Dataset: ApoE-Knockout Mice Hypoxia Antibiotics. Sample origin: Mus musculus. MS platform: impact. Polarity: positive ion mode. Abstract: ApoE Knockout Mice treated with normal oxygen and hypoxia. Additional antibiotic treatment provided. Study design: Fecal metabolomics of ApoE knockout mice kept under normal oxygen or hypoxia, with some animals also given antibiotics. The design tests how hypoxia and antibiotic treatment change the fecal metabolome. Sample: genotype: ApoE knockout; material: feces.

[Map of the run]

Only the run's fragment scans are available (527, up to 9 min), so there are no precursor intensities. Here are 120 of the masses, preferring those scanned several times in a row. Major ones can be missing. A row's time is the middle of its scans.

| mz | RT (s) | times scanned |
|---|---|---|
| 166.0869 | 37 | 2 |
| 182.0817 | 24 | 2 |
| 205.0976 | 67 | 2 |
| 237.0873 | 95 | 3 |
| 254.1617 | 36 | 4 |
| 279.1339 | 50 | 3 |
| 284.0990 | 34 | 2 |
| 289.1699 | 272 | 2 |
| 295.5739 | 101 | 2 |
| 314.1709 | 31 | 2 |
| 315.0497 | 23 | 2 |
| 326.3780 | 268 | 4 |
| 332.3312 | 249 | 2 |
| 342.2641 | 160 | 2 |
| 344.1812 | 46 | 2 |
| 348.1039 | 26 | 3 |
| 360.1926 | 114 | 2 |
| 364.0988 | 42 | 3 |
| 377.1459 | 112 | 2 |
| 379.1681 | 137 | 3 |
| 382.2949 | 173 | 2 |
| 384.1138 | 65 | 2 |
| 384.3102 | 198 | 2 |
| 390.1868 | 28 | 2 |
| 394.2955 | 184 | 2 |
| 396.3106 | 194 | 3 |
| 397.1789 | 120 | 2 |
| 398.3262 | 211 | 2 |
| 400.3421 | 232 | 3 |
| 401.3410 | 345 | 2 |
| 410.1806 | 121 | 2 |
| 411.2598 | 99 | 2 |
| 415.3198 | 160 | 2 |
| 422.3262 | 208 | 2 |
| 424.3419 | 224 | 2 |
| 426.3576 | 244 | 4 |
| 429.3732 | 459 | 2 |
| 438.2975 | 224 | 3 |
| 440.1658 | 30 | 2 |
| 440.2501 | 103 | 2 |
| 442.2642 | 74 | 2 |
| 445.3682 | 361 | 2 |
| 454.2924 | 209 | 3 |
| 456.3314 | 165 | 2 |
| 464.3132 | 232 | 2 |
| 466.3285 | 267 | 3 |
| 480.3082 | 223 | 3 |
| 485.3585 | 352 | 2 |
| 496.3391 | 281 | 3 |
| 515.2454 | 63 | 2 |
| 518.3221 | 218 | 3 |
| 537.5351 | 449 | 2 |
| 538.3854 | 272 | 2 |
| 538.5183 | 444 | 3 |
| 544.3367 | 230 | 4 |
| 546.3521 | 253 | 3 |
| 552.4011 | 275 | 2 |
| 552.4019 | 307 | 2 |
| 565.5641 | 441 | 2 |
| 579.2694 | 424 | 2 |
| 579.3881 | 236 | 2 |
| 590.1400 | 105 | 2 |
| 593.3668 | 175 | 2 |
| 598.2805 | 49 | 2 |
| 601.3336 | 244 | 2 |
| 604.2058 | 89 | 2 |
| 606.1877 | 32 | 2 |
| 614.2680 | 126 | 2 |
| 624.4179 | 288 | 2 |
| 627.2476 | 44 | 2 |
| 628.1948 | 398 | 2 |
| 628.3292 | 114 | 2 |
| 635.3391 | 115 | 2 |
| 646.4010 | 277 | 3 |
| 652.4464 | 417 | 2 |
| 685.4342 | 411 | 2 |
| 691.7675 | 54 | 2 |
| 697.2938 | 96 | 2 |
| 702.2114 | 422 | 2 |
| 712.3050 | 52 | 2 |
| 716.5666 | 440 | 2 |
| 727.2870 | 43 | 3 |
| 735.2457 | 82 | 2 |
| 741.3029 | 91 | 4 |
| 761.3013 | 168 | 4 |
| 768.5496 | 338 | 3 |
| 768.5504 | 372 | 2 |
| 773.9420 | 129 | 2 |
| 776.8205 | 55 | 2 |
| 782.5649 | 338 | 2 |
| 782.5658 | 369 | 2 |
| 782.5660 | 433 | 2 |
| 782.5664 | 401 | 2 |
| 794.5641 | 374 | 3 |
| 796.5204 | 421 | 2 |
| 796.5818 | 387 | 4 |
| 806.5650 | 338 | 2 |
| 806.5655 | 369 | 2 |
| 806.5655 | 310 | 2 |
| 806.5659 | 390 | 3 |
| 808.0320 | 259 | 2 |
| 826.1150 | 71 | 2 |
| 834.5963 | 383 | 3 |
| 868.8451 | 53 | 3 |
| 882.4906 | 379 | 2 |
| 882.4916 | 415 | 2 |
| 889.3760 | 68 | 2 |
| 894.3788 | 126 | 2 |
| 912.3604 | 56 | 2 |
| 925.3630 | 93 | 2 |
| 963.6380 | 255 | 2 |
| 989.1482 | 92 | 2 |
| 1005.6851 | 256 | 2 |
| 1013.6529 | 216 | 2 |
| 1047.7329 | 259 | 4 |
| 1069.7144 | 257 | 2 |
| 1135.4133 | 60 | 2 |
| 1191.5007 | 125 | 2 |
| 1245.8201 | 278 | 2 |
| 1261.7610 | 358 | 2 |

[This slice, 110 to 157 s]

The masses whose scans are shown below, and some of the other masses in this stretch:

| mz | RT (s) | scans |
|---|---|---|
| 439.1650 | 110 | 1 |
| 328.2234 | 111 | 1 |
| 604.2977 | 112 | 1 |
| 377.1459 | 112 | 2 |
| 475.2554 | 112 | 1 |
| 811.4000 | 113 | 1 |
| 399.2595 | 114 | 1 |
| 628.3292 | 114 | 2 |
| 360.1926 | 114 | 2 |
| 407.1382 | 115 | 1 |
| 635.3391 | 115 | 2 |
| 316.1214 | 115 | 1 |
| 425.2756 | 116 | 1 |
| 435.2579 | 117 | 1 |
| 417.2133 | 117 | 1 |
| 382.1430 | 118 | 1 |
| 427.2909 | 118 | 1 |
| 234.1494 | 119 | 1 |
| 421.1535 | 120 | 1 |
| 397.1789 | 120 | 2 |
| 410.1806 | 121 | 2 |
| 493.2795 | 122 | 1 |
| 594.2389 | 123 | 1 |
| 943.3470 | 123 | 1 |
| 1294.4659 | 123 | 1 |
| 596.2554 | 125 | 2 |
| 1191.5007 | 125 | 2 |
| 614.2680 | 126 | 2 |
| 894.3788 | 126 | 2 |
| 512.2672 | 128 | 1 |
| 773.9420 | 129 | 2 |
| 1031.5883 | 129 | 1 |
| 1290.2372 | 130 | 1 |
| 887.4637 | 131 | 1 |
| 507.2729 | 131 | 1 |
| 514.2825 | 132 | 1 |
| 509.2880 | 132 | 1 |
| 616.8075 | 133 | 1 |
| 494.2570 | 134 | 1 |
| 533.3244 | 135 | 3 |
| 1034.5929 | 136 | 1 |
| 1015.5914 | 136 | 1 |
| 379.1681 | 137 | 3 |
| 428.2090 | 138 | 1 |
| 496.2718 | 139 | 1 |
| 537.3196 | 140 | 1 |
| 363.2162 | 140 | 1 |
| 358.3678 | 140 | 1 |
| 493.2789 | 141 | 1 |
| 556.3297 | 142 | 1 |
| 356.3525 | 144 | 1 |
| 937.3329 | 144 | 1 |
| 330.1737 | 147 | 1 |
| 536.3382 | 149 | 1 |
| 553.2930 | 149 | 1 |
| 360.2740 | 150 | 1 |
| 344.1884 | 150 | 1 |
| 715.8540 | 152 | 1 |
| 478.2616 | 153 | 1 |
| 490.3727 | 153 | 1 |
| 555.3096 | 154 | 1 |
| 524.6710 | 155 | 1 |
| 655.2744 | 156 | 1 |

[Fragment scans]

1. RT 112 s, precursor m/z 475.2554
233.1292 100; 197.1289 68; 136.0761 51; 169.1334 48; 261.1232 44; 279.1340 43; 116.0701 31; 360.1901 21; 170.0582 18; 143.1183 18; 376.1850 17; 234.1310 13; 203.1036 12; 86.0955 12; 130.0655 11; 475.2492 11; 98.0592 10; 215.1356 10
Ion C24H35N4O6+, likely [M+H]+ of C24H34N4O6; structure open. Class: Polypeptides.
Possible structures for C24H34N4O6 [M+H]+ (probability):
  CC(C)C(N)C(=O)N1CCCC1C(=O)NC(Cc1ccc(O)cc1)C(=O)N1CCCC1C(=O)O (in silico), p=23%
  not listed, p=77%
Fragment ions:
  86.0955 = C5H12N+
  98.0592 = C5H8NO+
  116.0701 = C5H10NO2+
  130.0655 = C9H8N+
  136.0761 = C8H10NO+
  143.1183 = C7H15N2O+
  169.1334 = C9H17N2O+
  197.1289 = C10H17N2O2+
  203.1036 = C8H15N2O4+
  233.1292 = C13H17N2O2+
  261.1232 = C14H17N2O3+
  279.1340 = C14H19N2O4+
  360.1901 = C19H26N3O4+
  376.1850 = C19H26N3O5+ loss of C5H9NO

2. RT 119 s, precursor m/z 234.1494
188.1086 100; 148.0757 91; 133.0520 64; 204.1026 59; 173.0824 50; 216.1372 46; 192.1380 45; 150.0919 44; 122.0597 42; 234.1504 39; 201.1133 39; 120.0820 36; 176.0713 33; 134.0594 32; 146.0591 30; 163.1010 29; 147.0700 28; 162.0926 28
The ion is C14H20NO2+.
Fragment ions:
  122.0597 = C7H8NO+
  133.0520 = C8H7NO+•
  134.0594 = C8H8NO+
  146.0591 = C9H8NO+ loss of C5H12O
  148.0757 = C9H10NO+ loss of C5H10O
  150.0919 = C9H12NO+ loss of C5H8O
  173.0824 = C11H11NO+•
  176.0713 = C10H10NO2+ loss of C4H10
  192.1380 = C12H18NO+ loss of C2H2O
  204.1026 = C12H14NO2+ loss of C2H6
  216.1372 = C14H18NO+ loss of H2O
  234.1504 = precursor

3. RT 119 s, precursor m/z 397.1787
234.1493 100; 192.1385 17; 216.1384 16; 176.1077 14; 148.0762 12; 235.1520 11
Tentative composition C19H29N2O5S+.
Fragment ions:
  148.0762 = C9H10NO+
  176.1077 = C11H14NO+
  192.1385 = C12H18NO+
  216.1384 = C14H18NO+
  234.1493 = C14H20NO2+

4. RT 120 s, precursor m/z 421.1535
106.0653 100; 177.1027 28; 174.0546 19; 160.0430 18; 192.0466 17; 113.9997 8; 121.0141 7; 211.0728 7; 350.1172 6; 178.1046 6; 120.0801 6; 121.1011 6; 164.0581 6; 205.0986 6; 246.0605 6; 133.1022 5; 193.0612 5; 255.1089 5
Tentatively CC(N)C(=O)NC(C(=O)NC1C(=O)N2C1SC(C)(C)C2C(=O)O)c1ccccc1 or a related isomer (C19H24N4O5S, [M+H]+). Class: Peptidomimetics.
Fragment ions:
  106.0653 = C7H8N+
  120.0801 = C8H10N+
  121.1011 = C9H13+
  133.1022 = C10H13+
  160.0430 = C6H10NO2S+
  174.0546 = C10H8NO2+
  177.1027 = C10H13N2O+
  193.0612 = C9H9N2O3+
  205.0986 = C11H13N2O2+
  211.0728 = C9H11N2O4+
  255.1089 = C10H15N4O4+
  350.1172 = C16H20N3O4S+ loss of C3H5NO

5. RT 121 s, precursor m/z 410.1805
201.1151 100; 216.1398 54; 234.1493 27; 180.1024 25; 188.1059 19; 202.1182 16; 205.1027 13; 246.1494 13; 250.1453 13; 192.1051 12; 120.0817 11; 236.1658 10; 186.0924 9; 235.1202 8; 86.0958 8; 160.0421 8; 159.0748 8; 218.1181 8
Tentative composition C20H28NO8+. This scan alone may not settle the call.
Fragment ions:
  86.0958 = C5H12N+
  120.0817 = C8H10N+
  180.1024 = C10H14NO2+
  186.0924 = C12H12NO+
  188.1059 = C12H14NO+
  201.1151 = C13H15NO+•
  205.1027 = C16H13+
  216.1398 = C14H18NO+
  218.1181 = C13H16NO2+
  234.1493 = C14H20NO2+
  236.1658 = C14H22NO2+
  246.1494 = C15H20NO2+
  250.1453 = C14H20NO3+

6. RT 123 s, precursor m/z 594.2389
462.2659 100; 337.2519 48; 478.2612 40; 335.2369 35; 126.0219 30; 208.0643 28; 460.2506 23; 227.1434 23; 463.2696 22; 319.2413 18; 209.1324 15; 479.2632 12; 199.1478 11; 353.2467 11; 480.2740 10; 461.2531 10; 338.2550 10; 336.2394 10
Tentative composition C26H44NO10S2+. Class: Steroids and steroid derivatives.
Fragment ions:
  126.0219 = C2H8NO3S+
  199.1478 = C15H19+
  208.0643 = C7H14NO4S+
  209.1324 = C16H17+
  227.1434 = C16H19O+
  319.2413 = C24H31+
  335.2369 = C24H31O+
  337.2519 = C24H33O+
  353.2467 = C24H33O2+
  460.2506 = C23H40O7S+•

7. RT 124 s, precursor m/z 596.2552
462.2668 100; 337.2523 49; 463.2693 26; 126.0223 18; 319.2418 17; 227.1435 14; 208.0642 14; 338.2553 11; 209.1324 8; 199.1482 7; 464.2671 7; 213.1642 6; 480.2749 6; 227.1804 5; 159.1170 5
Tentatively 3-Sulfocholyltaurine, CC(CCC(=O)NCCS(=O)(=O)O)C1CCC2C3C(O)CC4CC(OS(=O)(=O)O)CCC4(C)C3CC(O)C12C or a related isomer (C26H45NO10S2, [M+H]+).
Possible structures for C26H45NO10S2 [M+H]+ (probability):
  3-Sulfocholyltaurine, CC(CCC(=O)NCCS(=O)(=O)O)C1CCC2C3C(O)CC4CC(OS(=O)(=O)O)CCC4(C)C3CC(O)C12C, p=40%
  CC(CCC(=O)NCCS(=O)(=O)O)C1CCC2C3C(OS(=O)(=O)O)CC4CC(O)CCC4(C)C3CC(O)C12C, p=13%
  CC(CCC(=O)NCCS(=O)(=O)O)C1CCC2C3C(OS(=O)(=O)O)C(O)C4CC(O)CCC4(C)C3CCC12C, p=6%
  not listed, p=41%
Fragment ions:
  126.0223 = C2H8NO3S+
  159.1170 = C12H15+
  199.1482 = C15H19+
  208.0642 = C7H14NO4S+
  209.1324 = C16H17+
  213.1642 = C16H21+
  227.1435 = C16H19O+
  227.1804 = C17H23+
  319.2418 = C24H31+
  337.2523 = C24H33O+
  462.2668 = C22H40NO9+

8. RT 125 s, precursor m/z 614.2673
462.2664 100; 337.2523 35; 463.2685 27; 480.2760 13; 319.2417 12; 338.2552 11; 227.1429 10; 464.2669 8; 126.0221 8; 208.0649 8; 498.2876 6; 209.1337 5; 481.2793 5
Tentative composition C26H48NO11S2+. Another ion of the same compound would help confirm this.
Fragment ions:
  126.0221 = C2H8NO3S+
  208.0649 = C7H14NO4S+
  209.1337 = C16H17+
  227.1429 = C16H19O+
  319.2417 = C24H31+
  337.2523 = C24H33O+
  498.2876 = C22H44NO11+

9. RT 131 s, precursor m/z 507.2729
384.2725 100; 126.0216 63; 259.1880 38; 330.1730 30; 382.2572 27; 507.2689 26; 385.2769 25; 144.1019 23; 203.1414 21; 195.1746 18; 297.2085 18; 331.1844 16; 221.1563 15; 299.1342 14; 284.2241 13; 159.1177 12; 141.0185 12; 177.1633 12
Ion C23H43N2O8S+, likely [M+H]+ of C23H42N2O8S; structure open. This scan alone may not settle the call.
Fragment ions:
  126.0216 = C2H8NO3S+
  141.0185 = C6H5O4+
  144.1019 = C7H14NO2+
  159.1177 = C12H15+
  177.1633 = C13H21+
  195.1746 = C13H23O+
  221.1563 = C11H25O2S+
  284.2241 = C16H30NO3+
  297.2085 = C20H27NO+•
  330.1730 = C16H28NO4S+
  331.1844 = C15H27N2O6+
  382.2572 = C21H36NO5+
  384.2725 = C21H38NO5+
  507.2689 = precursor

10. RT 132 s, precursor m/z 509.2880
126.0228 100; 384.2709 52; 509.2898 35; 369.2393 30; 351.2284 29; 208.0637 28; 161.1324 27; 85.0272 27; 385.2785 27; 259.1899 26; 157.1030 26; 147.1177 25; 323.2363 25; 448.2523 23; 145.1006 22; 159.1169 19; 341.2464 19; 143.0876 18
Ion C23H45N2O8S+, likely [M+H]+ of C23H44N2O8S; structure open.
Possible structures for C23H44N2O8S [M+H]+ (probability):
  C[N+](C)(C)CC(CC(=O)[O-])OC(=O)CCCCCCCCCCCCC(=O)NCCS(=O)(=O)O (in silico), p=19%
  not listed, p=81%
Fragment ions:
  126.0228 = C2H8NO3S+
  145.1006 = C11H13+
  147.1177 = C11H15+
  159.1169 = C12H15+
  161.1324 = C12H17+
  208.0637 = C7H14NO4S+
  259.1899 = C14H27O4+
  323.2363 = C15H35N2O3S+
  385.2785 = C22H41O3S+
  509.2898 = precursor

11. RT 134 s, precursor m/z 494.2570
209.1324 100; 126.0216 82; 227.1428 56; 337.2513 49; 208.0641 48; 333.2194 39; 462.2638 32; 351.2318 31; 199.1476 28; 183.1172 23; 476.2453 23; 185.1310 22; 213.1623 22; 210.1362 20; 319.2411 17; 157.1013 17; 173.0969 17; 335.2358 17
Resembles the [M+H-2H2O]+ spectrum of Taurocholic acid (CC(CCC(=O)NCCS(=O)(=O)O)C1CCC2C3C(O)CC4CC(O)CCC4(C)C3CC(O)C12C, m/z 480.2778); the precursor differs by +O -H2. That gives C26H40NO6S+. The formula is firmer than the structure.
Fragment ions:
  126.0216 = C2H8NO3S+
  157.1013 = C12H13+
  173.0969 = C12H13O+
  183.1172 = C14H15+
  199.1476 = C15H19+
  208.0641 = C7H14NO4S+
  209.1324 = C16H17+
  213.1623 = C16H21+
  227.1428 = C16H19O+
  319.2411 = C24H31+
  333.2194 = C24H29O+
  337.2513 = C24H33O+
  351.2318 = C24H31O2+
  476.2453 = C26H38NO5S+ loss of H2O

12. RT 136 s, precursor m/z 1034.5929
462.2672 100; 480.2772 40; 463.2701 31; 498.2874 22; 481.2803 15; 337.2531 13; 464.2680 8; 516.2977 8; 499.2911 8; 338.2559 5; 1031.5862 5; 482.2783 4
Ion C46H92N5O16S2+, likely [2M+NH4]+ of C23H44N2O8S; structure open. Another ion of the same compound would help confirm this.

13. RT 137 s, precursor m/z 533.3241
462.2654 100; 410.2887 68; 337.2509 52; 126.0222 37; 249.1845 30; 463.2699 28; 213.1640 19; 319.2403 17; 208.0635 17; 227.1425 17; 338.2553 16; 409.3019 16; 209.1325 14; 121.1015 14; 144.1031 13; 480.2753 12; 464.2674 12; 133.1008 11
[M+NH4]+ of C26H45NO7S. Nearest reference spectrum Taurocholic acid, CC(CCC(=O)NCCS(=O)(=O)O)C1CCC2C3C(O)CC4CC(O)CCC4(C)C3CC(O)C12C; the fit is partial, so an isomer is as likely.
Fragment ions:
  126.0222 = C2H8NO3S+
  133.1008 = C10H13+
  208.0635 = C7H14NO4S+
  213.1640 = C16H21+
  227.1425 = C16H19O+
  462.2654 = C26H40NO4S+
  480.2753 = C26H42NO5S+ loss of 2 H2O + NH3

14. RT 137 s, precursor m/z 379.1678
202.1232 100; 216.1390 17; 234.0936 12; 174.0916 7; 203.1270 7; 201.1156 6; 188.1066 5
Ion C19H27N2O4S+, likely [M+H]+ of C19H26N2O4S; structure open. This scan alone may not settle the call.
Fragment ions:
  174.0916 = C11H12NO+
  188.1066 = C12H14NO+
  202.1232 = C13H16NO+
  216.1390 = C14H18NO+
  234.0936 = C13H16NOS+

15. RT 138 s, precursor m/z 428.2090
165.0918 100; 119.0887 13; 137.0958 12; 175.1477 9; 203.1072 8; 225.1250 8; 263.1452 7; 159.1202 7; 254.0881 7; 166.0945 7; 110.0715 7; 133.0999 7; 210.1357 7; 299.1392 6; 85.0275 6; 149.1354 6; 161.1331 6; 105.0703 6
Tentative composition C21H34NO6S+.
Fragment ions:
  85.0275 = C4H5O2+
  105.0703 = C8H9+
  119.0887 = C6H15S+
  137.0958 = C9H13O+
  159.1202 = C9H19S+
  161.1331 = C12H17+
  165.0918 = C10H13O2+
  175.1477 = C13H19+
  203.1072 = C13H15O2+
  263.1452 = C16H23OS+

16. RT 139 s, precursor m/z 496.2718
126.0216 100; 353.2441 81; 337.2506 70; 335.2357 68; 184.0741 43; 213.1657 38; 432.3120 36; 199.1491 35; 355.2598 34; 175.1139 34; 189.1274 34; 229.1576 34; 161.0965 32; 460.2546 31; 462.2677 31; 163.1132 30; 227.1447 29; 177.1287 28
No confident formula. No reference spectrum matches.

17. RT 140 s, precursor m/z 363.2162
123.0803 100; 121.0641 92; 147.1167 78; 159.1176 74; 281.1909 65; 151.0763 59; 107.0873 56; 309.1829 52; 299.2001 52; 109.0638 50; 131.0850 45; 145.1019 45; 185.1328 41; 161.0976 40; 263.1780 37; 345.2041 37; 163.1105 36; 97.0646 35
Ion C21H31O5+, likely [M+H]+ of C21H30O5; structure open.
Possible structures for C21H30O5 [M+H]+ (probability):
  Hydrocortisone, CC12CCC(=O)C=C1CCC1C2C(O)CC2(C)C1CCC2(O)C(=O)CO, p=13%
  6-Hydroxycorticosterone, CC12CCC(=O)C=C1C(O)CC1C2C(O)CC2(C)C(C(=O)CO)CCC12, p=7%
  CC12CCC(=O)C=C1CCC1C2C(O)CC2(C=O)C(C(O)CO)CCC12, p=6%
  CC12CCC(=O)C=C1CCC1C2C(O)CC2(C)C(C(=O)C(O)O)CCC12, p=5%
  not listed, p=69%
Fragment ions:
  97.0646 = C6H9O+
  109.0638 = C7H9O+
  121.0641 = C8H9O+
  123.0803 = C8H11O+
  131.0850 = C10H11+
  145.1019 = C11H13+
  147.1167 = C11H15+
  151.0763 = C9H11O2+
  159.1176 = C12H15+
  185.1328 = C14H17+
  263.1780 = C20H23+
  281.1909 = C20H25O+
  299.2001 = C20H27O2+ loss of CH2O2 + H2O
  309.1829 = C21H25O2+ loss of 3 H2O
  345.2041 = C21H29O4+ loss of H2O

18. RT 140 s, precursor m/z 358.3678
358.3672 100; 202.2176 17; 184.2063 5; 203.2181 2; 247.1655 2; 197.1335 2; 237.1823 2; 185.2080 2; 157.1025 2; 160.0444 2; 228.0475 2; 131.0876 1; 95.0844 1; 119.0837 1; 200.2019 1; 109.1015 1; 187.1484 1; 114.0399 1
Tentative composition C22H48NO2+.
Fragment ions:
  95.0844 = C7H11+
  109.1015 = C8H13+
  184.2063 = C12H26N+
  200.2019 = C12H26NO+
  202.2176 = C12H28NO+
  358.3672 = precursor

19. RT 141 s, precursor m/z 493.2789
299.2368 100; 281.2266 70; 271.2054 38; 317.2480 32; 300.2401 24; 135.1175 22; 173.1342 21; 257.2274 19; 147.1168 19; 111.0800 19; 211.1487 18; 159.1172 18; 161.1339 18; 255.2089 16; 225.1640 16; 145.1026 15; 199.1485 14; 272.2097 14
Tentative composition C27H41O8+.
Possible structures (probability):
  CC(=O)C1CCC2C3CC=C4CC(OC5OC(C(=O)O)C(O)C(O)C5O)CCC4(C)C3CCC12C as [M+H]+ (in silico), p=9%
  17alpha-hydroxypregnanolone glucuronide, CC(=O)C1(O)CCC2C3CCC4CC(OC5OC(C(=O)O)C(O)C(O)C5O)CCC4(C)C3CCC21C as [M+H-H2O]+, p=3%
  not listed, p=88%
Fragment ions:
  111.0800 = C7H11O+
  135.1175 = C10H15+
  147.1168 = C11H15+
  159.1172 = C12H15+
  199.1485 = C15H19+
  211.1487 = C16H19+
  225.1640 = C17H21+
  257.2274 = C19H29+
  271.2054 = C19H27O+
  281.2266 = C21H29+
  299.2368 = C21H31O+
  317.2480 = C21H33O2+

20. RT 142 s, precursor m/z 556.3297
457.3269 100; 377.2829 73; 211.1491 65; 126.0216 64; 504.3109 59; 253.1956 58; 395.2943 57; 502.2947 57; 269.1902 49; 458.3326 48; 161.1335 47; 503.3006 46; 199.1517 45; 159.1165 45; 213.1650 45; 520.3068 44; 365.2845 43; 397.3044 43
Ion C29H50NO7S+, likely [M+H]+ of C29H49NO7S; structure open.
Possible structures for C29H49NO7S [M+H]+ (probability):
  CC(=CCCC(C)C1CCC2C3C(O)C(O)C4CC(O)CCC4(C)C3CCC12C)C(=O)NCCS(=O)(=O)O (in silico), p=7%
  CC(CCCC(C)C1CCC2C3C(O)CC4CC(O)CCC4(C)C3CC(=O)C12C)C(=O)NCCS(=O)(=O)O (in silico), p=3%
  not listed, p=90%
Fragment ions:
  126.0216 = C2H8NO3S+
  159.1165 = C12H15+
  161.1335 = C12H17+
  199.1517 = C12H23S+
  211.1491 = C16H19+
  213.1650 = C16H21+
  253.1956 = C19H25+
  269.1902 = C19H25O+
  365.2845 = C26H37O+
  377.2829 = C27H37O+
  395.2943 = C27H39O2+
  502.2947 = C26H46O7S+•
  503.3006 = C26H47O7S+ loss of C3H3N
  520.3068 = C29H46NO5S+ loss of 2 H2O

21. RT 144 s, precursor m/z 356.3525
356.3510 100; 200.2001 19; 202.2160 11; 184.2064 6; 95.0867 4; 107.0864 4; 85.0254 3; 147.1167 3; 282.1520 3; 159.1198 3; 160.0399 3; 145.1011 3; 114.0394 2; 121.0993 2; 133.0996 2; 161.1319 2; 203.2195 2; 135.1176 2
Tentative composition C22H46NO2+.
Fragment ions:
  95.0867 = C7H11+
  107.0864 = C8H11+
  135.1176 = C10H15+
  147.1167 = C11H15+
  161.1319 = C12H17+
  184.2064 = C12H26N+
  200.2001 = C12H26NO+
  202.2160 = C12H28NO+
  356.3510 = precursor

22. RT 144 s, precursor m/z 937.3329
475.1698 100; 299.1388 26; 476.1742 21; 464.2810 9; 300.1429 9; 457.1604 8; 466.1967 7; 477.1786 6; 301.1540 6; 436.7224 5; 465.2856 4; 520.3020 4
Tentatively Bilirubin diglucuronide, C=CC1=C(C)C(=Cc2[nH]c(Cc3[nH]c(C=C4NC(=O)C(C)=C4C=C)c(C)c3CCC(=O)OC3OC(C(=O)O)C(O)C(O)C3O)c(CCC(=O)OC3OC(C(=O)O)C(O)C(O)C3O)c2C)NC1=O or a related isomer (C45H52N4O18, [M+H]+).
Possible structures for C45H52N4O18 [M+H]+ (probability):
  Bilirubin diglucuronide, C=CC1=C(C)C(=Cc2[nH]c(Cc3[nH]c(C=C4NC(=O)C(C)=C4C=C)c(C)c3CCC(=O)OC3OC(C(=O)O)C(O)C(O)C3O)c(CCC(=O)OC3OC(C(=O)O)C(O)C(O)C3O)c2C)NC1=O, p=29%
  C=CC1=C(C)C(OC(=O)C2OC(O)C(O)C(O)C2O)=NC1=Cc1[nH]c(Cc2[nH]c(C=C3N=C(OC(=O)C4OC(O)C(O)C(O)C4O)C(C=C)=C3C)c(C)c2CCC(=O)O)c(CCC(=O)O)c1C, p=4%
  not listed, p=67%
Fragment ions:
  299.1388 = C17H19N2O3+
  301.1540 = C17H21N2O3+
  464.2810 = C29H38NO4+
  466.1967 = C25H28N3O6+

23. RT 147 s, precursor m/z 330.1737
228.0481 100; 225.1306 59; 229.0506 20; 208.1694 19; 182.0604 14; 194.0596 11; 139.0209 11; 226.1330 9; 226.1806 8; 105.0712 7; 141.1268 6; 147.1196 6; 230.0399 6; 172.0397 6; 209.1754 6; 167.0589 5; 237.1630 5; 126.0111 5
Tentative composition C16H28NO4S+. This scan alone may not settle the call.

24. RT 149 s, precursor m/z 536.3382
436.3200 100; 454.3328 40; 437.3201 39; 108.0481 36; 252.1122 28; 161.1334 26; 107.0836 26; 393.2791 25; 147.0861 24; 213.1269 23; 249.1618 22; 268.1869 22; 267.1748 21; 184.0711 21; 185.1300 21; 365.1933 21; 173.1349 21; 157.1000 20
By mass alone: 161.1334 C12H17+. No confident formula. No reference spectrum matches.

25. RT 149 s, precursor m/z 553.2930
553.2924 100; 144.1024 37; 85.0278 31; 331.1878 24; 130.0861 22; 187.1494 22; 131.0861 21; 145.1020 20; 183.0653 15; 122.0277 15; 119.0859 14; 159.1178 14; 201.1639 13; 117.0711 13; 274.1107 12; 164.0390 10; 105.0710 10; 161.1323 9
By mass alone: 161.1323 C12H17+, 159.1178 C12H15+, 145.1020 C11H13+, 144.1024 C7H14NO2+, 131.0861 C10H11+, 119.0859 C9H11+, 105.0710 C8H9+. No confident formula. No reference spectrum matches.

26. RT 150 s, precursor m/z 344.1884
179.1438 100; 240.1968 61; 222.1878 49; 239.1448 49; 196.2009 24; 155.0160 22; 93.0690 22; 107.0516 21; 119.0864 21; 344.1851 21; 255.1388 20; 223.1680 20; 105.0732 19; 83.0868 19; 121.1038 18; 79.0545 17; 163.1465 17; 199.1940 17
Tentative composition C17H30NO4S+.
Fragment ions:
  79.0545 = C6H7+
  93.0690 = C7H9+
  105.0732 = C5H13S+
  107.0516 = C4H11OS+
  119.0864 = C9H11+
  155.0160 = C7H7O2S+
  179.1438 = C12H19O+
  223.1680 = C14H23O2+
  240.1968 = C14H26NO2+
  344.1851 = precursor

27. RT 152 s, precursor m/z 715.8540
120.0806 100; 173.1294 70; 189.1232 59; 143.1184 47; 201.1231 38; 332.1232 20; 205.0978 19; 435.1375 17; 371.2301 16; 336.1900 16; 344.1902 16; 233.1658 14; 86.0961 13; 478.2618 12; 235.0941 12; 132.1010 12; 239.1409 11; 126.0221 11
By mass alone: 143.1184 C7H15N2O+, 120.0806 C8H10N+, 86.0961 C5H12N+. Commonly read as 120.0806 (phenylalanine immonium), though other structures fit. No confident formula. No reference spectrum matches.

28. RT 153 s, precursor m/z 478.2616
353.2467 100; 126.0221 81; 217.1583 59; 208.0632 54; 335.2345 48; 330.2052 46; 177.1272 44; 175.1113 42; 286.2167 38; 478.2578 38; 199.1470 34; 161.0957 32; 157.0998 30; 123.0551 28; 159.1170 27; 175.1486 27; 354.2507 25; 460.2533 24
Ion C26H40NO5S+, likely [M+H]+ of C26H39NO5S; structure open.
Possible structures (probability):
  CC(CCC(=O)NCCS(=O)(=O)O)C1CCC2C3C=CC4=CC(=O)CCC4(C)C3CCC12C as [M+H]+ (in silico), p=17%
  CC(CCC(=O)NCCS(=O)(=O)O)C1CCC2C3C(O)CC4=CC(=O)CCC4(C)C3CCC12C as [M+H-H2O]+, p=6%
  not listed, p=77%
Fragment ions:
  126.0221 = C2H8NO3S+
  159.1170 = C12H15+
  161.0957 = C11H13O+
  175.1113 = C12H15O+
  175.1486 = C13H19+
  177.1272 = C12H17O+
  199.1470 = C15H19+
  208.0632 = C7H14NO4S+
  217.1583 = C15H21O+
  286.2167 = C19H28NO+
  330.2052 = C20H28NO3+
  353.2467 = C24H33O2+
  460.2533 = C26H38NO4S+ loss of H2O
  478.2578 = precursor

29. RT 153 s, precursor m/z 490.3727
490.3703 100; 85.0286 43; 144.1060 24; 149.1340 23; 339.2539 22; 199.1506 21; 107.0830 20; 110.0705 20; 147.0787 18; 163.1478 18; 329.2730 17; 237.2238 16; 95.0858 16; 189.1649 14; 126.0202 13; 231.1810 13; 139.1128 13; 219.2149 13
Tentative composition C26H52NO7+. This scan alone may not settle the call. Much of the strong signal is not assigned to this ion.

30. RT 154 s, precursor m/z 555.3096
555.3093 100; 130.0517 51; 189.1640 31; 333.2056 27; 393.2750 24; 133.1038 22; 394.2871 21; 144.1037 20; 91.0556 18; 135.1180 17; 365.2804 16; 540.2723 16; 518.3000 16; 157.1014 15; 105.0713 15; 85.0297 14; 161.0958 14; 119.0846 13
Tentative composition C28H47N2O7S+. This scan alone may not settle the call.
Fragment ions:
  119.0846 = C9H11+
  130.0517 = C8H6N2+•
  133.1038 = C7H17S+
  135.1180 = C10H15+
  157.1014 = C12H13+
  161.0958 = C11H13O+
  189.1640 = C14H21+
  333.2056 = C20H29O4+
  365.2804 = C21H37N2O3+
  393.2750 = C22H37N2O4+
  555.3093 = precursor

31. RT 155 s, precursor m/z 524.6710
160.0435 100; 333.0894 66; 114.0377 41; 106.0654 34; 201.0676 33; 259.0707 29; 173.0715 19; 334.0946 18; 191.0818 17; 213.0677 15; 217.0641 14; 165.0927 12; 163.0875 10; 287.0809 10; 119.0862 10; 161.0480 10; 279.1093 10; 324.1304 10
By mass alone: 119.0862 C9H11+, 106.0654 C7H8N+. No confident formula. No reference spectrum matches.

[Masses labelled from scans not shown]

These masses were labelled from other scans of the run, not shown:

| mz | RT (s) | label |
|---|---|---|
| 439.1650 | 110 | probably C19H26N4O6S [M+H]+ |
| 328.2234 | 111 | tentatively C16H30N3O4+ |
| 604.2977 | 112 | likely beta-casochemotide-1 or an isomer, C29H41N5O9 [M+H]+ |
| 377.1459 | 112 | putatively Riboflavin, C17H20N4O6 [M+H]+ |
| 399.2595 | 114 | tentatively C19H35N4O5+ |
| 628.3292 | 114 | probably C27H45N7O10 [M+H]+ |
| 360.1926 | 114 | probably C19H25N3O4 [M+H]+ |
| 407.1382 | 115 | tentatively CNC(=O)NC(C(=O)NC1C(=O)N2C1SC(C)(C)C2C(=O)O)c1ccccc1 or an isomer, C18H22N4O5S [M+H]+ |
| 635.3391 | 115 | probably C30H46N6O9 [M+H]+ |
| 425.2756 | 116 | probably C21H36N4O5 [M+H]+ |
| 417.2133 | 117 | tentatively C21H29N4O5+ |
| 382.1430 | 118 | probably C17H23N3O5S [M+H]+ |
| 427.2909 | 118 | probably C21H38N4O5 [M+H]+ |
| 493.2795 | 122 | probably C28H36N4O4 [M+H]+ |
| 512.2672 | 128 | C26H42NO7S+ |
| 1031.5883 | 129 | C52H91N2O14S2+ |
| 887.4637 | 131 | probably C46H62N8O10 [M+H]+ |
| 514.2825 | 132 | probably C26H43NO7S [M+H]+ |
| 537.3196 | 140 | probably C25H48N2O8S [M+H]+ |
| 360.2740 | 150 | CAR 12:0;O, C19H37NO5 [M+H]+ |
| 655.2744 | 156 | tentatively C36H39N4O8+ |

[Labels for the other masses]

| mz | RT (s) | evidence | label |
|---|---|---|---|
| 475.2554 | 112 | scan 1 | probably C24H34N4O6 [M+H]+ |
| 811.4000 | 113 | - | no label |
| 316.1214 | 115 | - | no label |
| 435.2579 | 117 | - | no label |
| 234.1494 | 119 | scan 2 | C14H20NO2+ |
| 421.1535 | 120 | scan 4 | tentatively CC(N)C(=O)NC(C(=O)NC1C(=O)N2C1SC(C)(C)C2C(=O)O)c1ccccc1 or an isomer, C19H24N4O5S [M+H]+ |
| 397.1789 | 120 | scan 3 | tentatively C19H29N2O5S+ |
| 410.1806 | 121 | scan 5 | tentatively C20H28NO8+ |
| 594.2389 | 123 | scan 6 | tentatively C26H44NO10S2+ |
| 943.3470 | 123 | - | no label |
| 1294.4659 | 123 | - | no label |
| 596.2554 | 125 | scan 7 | tentatively 3-Sulfocholyltaurine or an isomer, C26H45NO10S2 [M+H]+ |
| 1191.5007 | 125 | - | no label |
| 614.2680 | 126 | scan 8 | tentatively C26H48NO11S2+ |
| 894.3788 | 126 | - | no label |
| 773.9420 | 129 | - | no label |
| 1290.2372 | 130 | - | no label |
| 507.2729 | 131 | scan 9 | probably C23H42N2O8S [M+H]+ |
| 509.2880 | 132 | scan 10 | probably C23H44N2O8S [M+H]+ |
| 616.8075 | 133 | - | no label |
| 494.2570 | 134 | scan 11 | C26H40NO6S+ |
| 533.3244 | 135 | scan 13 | tentatively Taurocholic acid or an isomer, C26H45NO7S [M+NH4]+ |
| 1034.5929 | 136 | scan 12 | probably C23H44N2O8S [2M+NH4]+ |
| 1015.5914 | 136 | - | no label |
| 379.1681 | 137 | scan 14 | probably C19H26N2O4S [M+H]+ |
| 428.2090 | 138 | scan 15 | tentatively C21H34NO6S+ |
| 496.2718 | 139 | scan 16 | no label |
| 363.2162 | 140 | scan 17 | probably C21H30O5 [M+H]+ |
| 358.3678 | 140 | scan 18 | tentatively C22H48NO2+ |
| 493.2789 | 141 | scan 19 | tentatively C27H41O8+ |
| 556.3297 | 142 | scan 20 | probably C29H49NO7S [M+H]+ |
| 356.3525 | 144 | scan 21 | tentatively C22H46NO2+ |
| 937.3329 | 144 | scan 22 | tentatively Bilirubin diglucuronide or an isomer, C45H52N4O18 [M+H]+ |
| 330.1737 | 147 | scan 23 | tentatively C16H28NO4S+ |
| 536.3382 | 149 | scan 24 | no label |
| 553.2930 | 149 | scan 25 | no label |
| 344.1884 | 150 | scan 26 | tentatively C17H30NO4S+ |
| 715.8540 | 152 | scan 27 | no label |
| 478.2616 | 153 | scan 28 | probably C26H39NO5S [M+H]+ |
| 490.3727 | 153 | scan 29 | tentatively C26H52NO7+ (the spectrum may be mixed) |
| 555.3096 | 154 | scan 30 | tentatively C28H47N2O7S+ |
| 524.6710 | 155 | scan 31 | no label |